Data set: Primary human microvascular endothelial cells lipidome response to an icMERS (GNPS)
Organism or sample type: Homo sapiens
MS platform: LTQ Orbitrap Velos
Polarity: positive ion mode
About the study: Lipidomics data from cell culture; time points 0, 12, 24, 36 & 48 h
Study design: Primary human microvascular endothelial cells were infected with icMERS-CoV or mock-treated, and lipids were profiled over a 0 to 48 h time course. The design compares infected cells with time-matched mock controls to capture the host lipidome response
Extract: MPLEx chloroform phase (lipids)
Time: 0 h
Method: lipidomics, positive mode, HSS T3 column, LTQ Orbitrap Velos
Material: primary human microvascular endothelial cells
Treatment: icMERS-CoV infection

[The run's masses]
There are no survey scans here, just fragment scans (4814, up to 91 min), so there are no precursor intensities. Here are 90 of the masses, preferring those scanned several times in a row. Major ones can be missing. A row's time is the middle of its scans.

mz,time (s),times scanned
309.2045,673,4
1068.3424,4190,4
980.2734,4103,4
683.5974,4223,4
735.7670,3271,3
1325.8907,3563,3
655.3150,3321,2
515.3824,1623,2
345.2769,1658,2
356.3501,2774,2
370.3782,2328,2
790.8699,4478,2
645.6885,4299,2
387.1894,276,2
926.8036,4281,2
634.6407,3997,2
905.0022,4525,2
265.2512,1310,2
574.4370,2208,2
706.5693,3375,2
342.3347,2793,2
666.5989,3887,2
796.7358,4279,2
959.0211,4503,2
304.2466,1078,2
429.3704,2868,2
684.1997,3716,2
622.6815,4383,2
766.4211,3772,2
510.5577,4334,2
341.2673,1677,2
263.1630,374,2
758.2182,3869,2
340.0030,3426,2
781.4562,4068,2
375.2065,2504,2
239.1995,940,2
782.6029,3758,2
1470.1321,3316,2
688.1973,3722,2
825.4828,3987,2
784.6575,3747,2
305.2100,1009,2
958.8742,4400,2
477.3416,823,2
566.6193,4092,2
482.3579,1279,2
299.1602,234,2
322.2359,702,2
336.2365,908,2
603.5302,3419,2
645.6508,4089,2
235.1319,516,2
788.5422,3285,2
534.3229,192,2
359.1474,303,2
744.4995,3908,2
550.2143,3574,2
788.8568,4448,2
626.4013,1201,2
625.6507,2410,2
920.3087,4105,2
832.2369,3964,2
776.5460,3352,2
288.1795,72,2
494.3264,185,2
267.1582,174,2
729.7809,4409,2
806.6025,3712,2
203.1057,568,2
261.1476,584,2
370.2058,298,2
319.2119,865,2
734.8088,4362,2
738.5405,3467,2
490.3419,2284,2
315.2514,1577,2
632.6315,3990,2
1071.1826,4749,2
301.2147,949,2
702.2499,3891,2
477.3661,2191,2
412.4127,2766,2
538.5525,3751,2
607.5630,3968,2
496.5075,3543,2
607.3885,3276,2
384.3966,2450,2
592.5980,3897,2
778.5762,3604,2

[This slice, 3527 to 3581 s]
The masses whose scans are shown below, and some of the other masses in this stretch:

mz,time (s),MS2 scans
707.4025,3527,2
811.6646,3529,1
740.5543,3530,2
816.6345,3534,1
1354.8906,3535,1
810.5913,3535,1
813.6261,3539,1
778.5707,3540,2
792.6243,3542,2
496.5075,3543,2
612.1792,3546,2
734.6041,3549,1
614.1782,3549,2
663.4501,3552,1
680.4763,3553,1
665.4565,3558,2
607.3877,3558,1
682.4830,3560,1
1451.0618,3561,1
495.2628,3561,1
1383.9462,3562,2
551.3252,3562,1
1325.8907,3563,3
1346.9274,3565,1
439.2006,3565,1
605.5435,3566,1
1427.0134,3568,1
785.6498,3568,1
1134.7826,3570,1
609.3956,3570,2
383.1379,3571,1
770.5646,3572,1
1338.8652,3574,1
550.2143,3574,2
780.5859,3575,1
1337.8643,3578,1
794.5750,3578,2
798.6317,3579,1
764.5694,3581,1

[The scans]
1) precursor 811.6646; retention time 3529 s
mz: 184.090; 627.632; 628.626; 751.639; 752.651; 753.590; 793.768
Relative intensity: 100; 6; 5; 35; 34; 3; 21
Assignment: Best ion formula, uncertain: C47H92N2O6P+. This scan alone may not settle the call.

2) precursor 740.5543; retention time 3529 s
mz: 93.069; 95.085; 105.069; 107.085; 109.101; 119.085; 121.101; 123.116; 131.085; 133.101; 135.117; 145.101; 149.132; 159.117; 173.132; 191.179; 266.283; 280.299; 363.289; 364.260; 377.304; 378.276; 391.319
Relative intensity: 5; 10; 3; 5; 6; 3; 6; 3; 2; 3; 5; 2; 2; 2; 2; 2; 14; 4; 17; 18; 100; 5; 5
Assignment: The ion is C42H79NO7P+. Estimated probability 0.99.
Assigned peaks:
m/z 93.069 C7H9+
m/z 95.085 C7H11+
m/z 107.085 C8H11+
m/z 109.101 C8H13+
m/z 121.101 C9H13+
m/z 135.117 C10H15+
m/z 266.283 C18H36N+
m/z 363.289 C23H39O3+
m/z 364.260 C18H39NO4P+
m/z 377.304 C24H41O3+
m/z 391.319 C25H43O3+

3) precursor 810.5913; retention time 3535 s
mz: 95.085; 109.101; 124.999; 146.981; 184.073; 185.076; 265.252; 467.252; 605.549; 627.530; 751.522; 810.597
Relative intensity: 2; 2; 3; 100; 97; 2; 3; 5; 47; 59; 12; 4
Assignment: Ion C44H86NNaO8P+; neutral C44H86NO8P, RDBE 3; structure open.
Assigned peaks:
m/z 146.981 C2H5NaO4P+
m/z 467.252 C23H41NaO6P+
m/z 751.522 C41H77NaO8P+
m/z 810.597 C44H86NNaO8P+ (precursor)

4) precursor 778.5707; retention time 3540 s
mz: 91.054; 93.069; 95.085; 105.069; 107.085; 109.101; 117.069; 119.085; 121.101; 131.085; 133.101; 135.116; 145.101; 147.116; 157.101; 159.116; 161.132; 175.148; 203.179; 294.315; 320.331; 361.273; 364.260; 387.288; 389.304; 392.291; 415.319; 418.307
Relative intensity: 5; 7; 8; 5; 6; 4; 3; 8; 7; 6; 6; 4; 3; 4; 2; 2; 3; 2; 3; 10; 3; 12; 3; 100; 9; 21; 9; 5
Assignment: The ion is C45H81NO7P+. Estimated probability 1.00.
Assigned peaks:
m/z 91.054 C7H7+
m/z 93.069 C7H9+
m/z 95.085 C7H11+
m/z 105.069 C8H9+
m/z 107.085 C8H11+
m/z 109.101 C8H13+
m/z 119.085 C9H11+
m/z 121.101 C9H13+
m/z 131.085 C10H11+
m/z 133.101 C10H13+
m/z 294.315 C20H40N+
m/z 361.273 C23H37O3+
m/z 387.288 C25H39O3+
m/z 389.304 C25H41O3+
m/z 392.291 C20H43NO4P+
m/z 415.319 C27H43O3+

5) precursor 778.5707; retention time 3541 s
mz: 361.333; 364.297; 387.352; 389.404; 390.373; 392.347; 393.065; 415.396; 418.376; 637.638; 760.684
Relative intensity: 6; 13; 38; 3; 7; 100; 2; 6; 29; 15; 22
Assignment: The ion is C45H81NO7P+. This scan alone may not settle the call.

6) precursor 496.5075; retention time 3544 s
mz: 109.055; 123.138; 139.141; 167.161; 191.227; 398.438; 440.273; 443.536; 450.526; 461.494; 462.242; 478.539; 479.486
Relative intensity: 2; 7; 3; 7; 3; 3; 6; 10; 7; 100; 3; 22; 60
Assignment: Best ion formula, uncertain: C32H66NO2+. Estimated probability 0.64.

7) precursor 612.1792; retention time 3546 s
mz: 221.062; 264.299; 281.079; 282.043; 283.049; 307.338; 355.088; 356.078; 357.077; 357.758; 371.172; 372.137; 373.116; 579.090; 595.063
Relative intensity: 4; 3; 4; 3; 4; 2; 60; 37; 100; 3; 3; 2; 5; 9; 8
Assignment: Likely siloxane background ion. This scan alone may not settle the call. Estimated probability 0.93.

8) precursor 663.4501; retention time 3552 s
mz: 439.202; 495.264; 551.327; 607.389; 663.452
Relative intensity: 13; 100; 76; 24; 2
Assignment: [M+H]+ of C42H63O4P; probably Tris(2,4-di-tert-butylphenyl)phosphate, CC(C)(C)c1ccc(OP(=O)(Oc2ccc(C(C)(C)C)cc2C(C)(C)C)Oc2ccc(C(C)(C)C)cc2C(C)(C)C)c(C(C)(C)C)c1 or a near isomer. Estimated probability 0.75.
Assigned peaks:
m/z 439.202 C26H32O4P+
m/z 495.264 C30H40O4P+
m/z 551.327 C34H48O4P+
m/z 607.389 C38H56O4P+
m/z 663.452 C42H64O4P+ (precursor)
Candidates for C42H63O4P [M+H]+, with the chance of each:
Tris(2,4-di-tert-butylphenyl)phosphate, CC(C)(C)c1ccc(OP(=O)(Oc2ccc(C(C)(C)C)cc2C(C)(C)C)Oc2ccc(C(C)(C)C)cc2C(C)(C)C)c(C(C)(C)C)c1: 40%
tris(3,5-ditert-butylphenyl) phosphate, CC(C)(C)c1cc(OP(=O)(Oc2cc(C(C)(C)C)cc(C(C)(C)C)c2)Oc2cc(C(C)(C)C)cc(C(C)(C)C)c2)cc(C(C)(C)C)c1: 4%
none of these: 56%

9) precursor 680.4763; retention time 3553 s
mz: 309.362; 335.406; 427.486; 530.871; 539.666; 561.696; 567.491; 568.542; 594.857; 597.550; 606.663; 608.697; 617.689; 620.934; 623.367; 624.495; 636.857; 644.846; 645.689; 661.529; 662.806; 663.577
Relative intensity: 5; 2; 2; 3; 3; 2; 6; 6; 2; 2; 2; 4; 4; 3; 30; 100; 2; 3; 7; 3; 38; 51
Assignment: Best ion formula, uncertain: C42H67NO4P+. Another ion of the same compound would help confirm this.

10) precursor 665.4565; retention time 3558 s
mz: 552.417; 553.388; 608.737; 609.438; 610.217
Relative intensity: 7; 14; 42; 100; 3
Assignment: Tentatively Tris(2,4-di-tert-butylphenyl)phosphate, CC(C)(C)c1ccc(OP(=O)(Oc2ccc(C(C)(C)C)cc2C(C)(C)C)Oc2ccc(C(C)(C)C)cc2C(C)(C)C)c(C(C)(C)C)c1 (C42H63O4P, [M+H]+). The selected precursor is its M+2 isotope peak. Estimated probability 0.59.

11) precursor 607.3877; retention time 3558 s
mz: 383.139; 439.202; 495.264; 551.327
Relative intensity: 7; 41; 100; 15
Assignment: Ion C38H56O4P+, likely [M+H]+ of C38H55O4P; structure open. Estimated probability 0.88.
Assigned peaks:
m/z 383.139 C22H24O4P+
m/z 439.202 C26H32O4P+
m/z 495.264 C30H40O4P+
m/z 551.327 C34H48O4P+
Candidates for C38H55O4P [M+H]+, with the chance of each:
CC(C)(C)c1ccc(OP(=O)(Oc2ccc(C(C)(C)C)cc2C(C)(C)C)Oc2ccc(C(C)(C)C)cc2C(C)(C)C)cc1 (in silico): 16%
(2-tert-butylphenyl) bis(2,4-ditert-butylphenyl) phosphate, CC(C)(C)c1ccc(OP(=O)(Oc2ccccc2C(C)(C)C)Oc2ccc(C(C)(C)C)cc2C(C)(C)C)c(C(C)(C)C)c1: 4%
none of these: 80%

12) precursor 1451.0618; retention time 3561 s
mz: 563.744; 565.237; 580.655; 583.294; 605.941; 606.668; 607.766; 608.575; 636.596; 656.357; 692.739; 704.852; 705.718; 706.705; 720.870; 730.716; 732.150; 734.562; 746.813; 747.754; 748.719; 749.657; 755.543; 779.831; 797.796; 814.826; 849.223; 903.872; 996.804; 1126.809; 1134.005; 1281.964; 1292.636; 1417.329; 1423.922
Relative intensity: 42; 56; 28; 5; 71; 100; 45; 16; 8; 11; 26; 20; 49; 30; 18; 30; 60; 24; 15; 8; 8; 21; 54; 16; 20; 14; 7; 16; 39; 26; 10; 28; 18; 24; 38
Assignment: Best ion formula, uncertain: C79H154NO17P2+. Some main peaks are unassigned, so the spectrum may be mixed.

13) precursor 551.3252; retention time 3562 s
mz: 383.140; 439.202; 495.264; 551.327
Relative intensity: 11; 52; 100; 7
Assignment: Tentatively bis(2,4-ditert-butylphenyl) phenyl phosphate, CC(C)(C)c1ccc(OP(=O)(Oc2ccccc2)Oc2ccc(C(C)(C)C)cc2C(C)(C)C)c(C(C)(C)C)c1 (C34H47O4P, [M+H]+). Estimated probability 0.55. Class: Organic phosphoric acids and derivatives.
Assigned peaks:
m/z 383.140 C22H24O4P+
m/z 439.202 C26H32O4P+
m/z 495.264 C30H40O4P+
m/z 551.327 C34H48O4P+ (precursor)
Candidates for C34H47O4P [M+H]+, with the chance of each:
bis(2,4-ditert-butylphenyl) phenyl phosphate, CC(C)(C)c1ccc(OP(=O)(Oc2ccccc2)Oc2ccc(C(C)(C)C)cc2C(C)(C)C)c(C(C)(C)C)c1: 55%
none of these: 45%

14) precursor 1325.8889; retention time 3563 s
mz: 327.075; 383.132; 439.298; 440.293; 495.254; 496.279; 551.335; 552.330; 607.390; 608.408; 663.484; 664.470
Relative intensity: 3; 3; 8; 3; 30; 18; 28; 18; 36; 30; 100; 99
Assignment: Best ion formula, uncertain: C84H127O8P2+. Another ion of the same compound would help confirm this. Some main peaks are unassigned, so the spectrum may be mixed.

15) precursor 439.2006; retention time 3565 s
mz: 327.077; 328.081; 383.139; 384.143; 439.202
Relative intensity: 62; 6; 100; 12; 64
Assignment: Ion C26H32O4P+, likely [M+H]+ of C26H31O4P; structure open. Estimated probability 0.78.
Assigned peaks:
m/z 327.077 C18H16O4P+
m/z 383.139 C22H24O4P+
m/z 439.202 C26H32O4P+ (precursor)

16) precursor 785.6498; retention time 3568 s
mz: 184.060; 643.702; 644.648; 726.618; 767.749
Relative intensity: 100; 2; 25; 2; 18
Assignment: Best ion formula, uncertain: C45H90N2O6P+.

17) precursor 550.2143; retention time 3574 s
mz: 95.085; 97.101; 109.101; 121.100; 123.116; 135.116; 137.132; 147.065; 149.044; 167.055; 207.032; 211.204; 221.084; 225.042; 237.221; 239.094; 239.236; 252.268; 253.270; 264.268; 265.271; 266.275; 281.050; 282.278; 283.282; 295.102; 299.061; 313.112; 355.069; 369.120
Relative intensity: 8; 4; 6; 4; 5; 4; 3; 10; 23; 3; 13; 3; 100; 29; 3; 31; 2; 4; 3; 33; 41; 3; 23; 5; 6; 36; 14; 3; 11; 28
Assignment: Low-mass fragments fit 123.116 C9H15+, 109.101 C8H13+, 95.085 C7H11+. No formula scored well. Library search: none.

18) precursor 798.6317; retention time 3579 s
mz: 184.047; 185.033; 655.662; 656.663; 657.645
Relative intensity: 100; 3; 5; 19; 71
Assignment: Best ion formula, uncertain: C46H89NO7P+. This scan alone may not settle the call.

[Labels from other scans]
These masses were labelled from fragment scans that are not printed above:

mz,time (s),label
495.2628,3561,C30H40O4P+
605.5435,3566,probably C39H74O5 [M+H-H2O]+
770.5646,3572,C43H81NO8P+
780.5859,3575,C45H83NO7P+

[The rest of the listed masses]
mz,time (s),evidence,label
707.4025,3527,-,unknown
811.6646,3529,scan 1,tentatively C47H92N2O6P+
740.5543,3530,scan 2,C42H79NO7P+
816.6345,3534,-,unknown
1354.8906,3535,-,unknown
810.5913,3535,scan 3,C44H86NNaO8P+
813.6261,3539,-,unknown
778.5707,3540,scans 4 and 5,C45H81NO7P+
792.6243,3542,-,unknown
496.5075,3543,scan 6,tentatively C32H66NO2+
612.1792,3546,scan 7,probably a siloxane background ion
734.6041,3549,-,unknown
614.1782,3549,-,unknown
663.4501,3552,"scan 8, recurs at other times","likely Tris(2,4-di-tert-butylphenyl)phosphate or an isomer, C42H63O4P [M+H]+, usually a lab contaminant (perhaps background, or a peak's tail)"
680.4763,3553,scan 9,tentatively C42H67NO4P+
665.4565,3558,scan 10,perhaps an isotope peak of C42H64O4P+
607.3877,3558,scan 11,probably C38H55O4P [M+H]+
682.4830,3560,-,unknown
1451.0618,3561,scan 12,tentatively C79H154NO17P2+ (the spectrum may be mixed)
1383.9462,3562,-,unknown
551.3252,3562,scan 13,"tentatively bis(2,4-ditert-butylphenyl) phenyl phosphate, C34H47O4P [M+H]+, usually a lab contaminant"
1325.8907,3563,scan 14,tentatively C84H127O8P2+ (the spectrum may be mixed)
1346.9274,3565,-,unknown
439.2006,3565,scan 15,probably C26H31O4P [M+H]+
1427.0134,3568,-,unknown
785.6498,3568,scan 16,tentatively C45H90N2O6P+
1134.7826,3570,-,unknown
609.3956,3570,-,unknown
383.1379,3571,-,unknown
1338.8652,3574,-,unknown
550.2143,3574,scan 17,unknown
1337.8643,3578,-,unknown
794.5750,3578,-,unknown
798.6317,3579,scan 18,tentatively C46H89NO7P+
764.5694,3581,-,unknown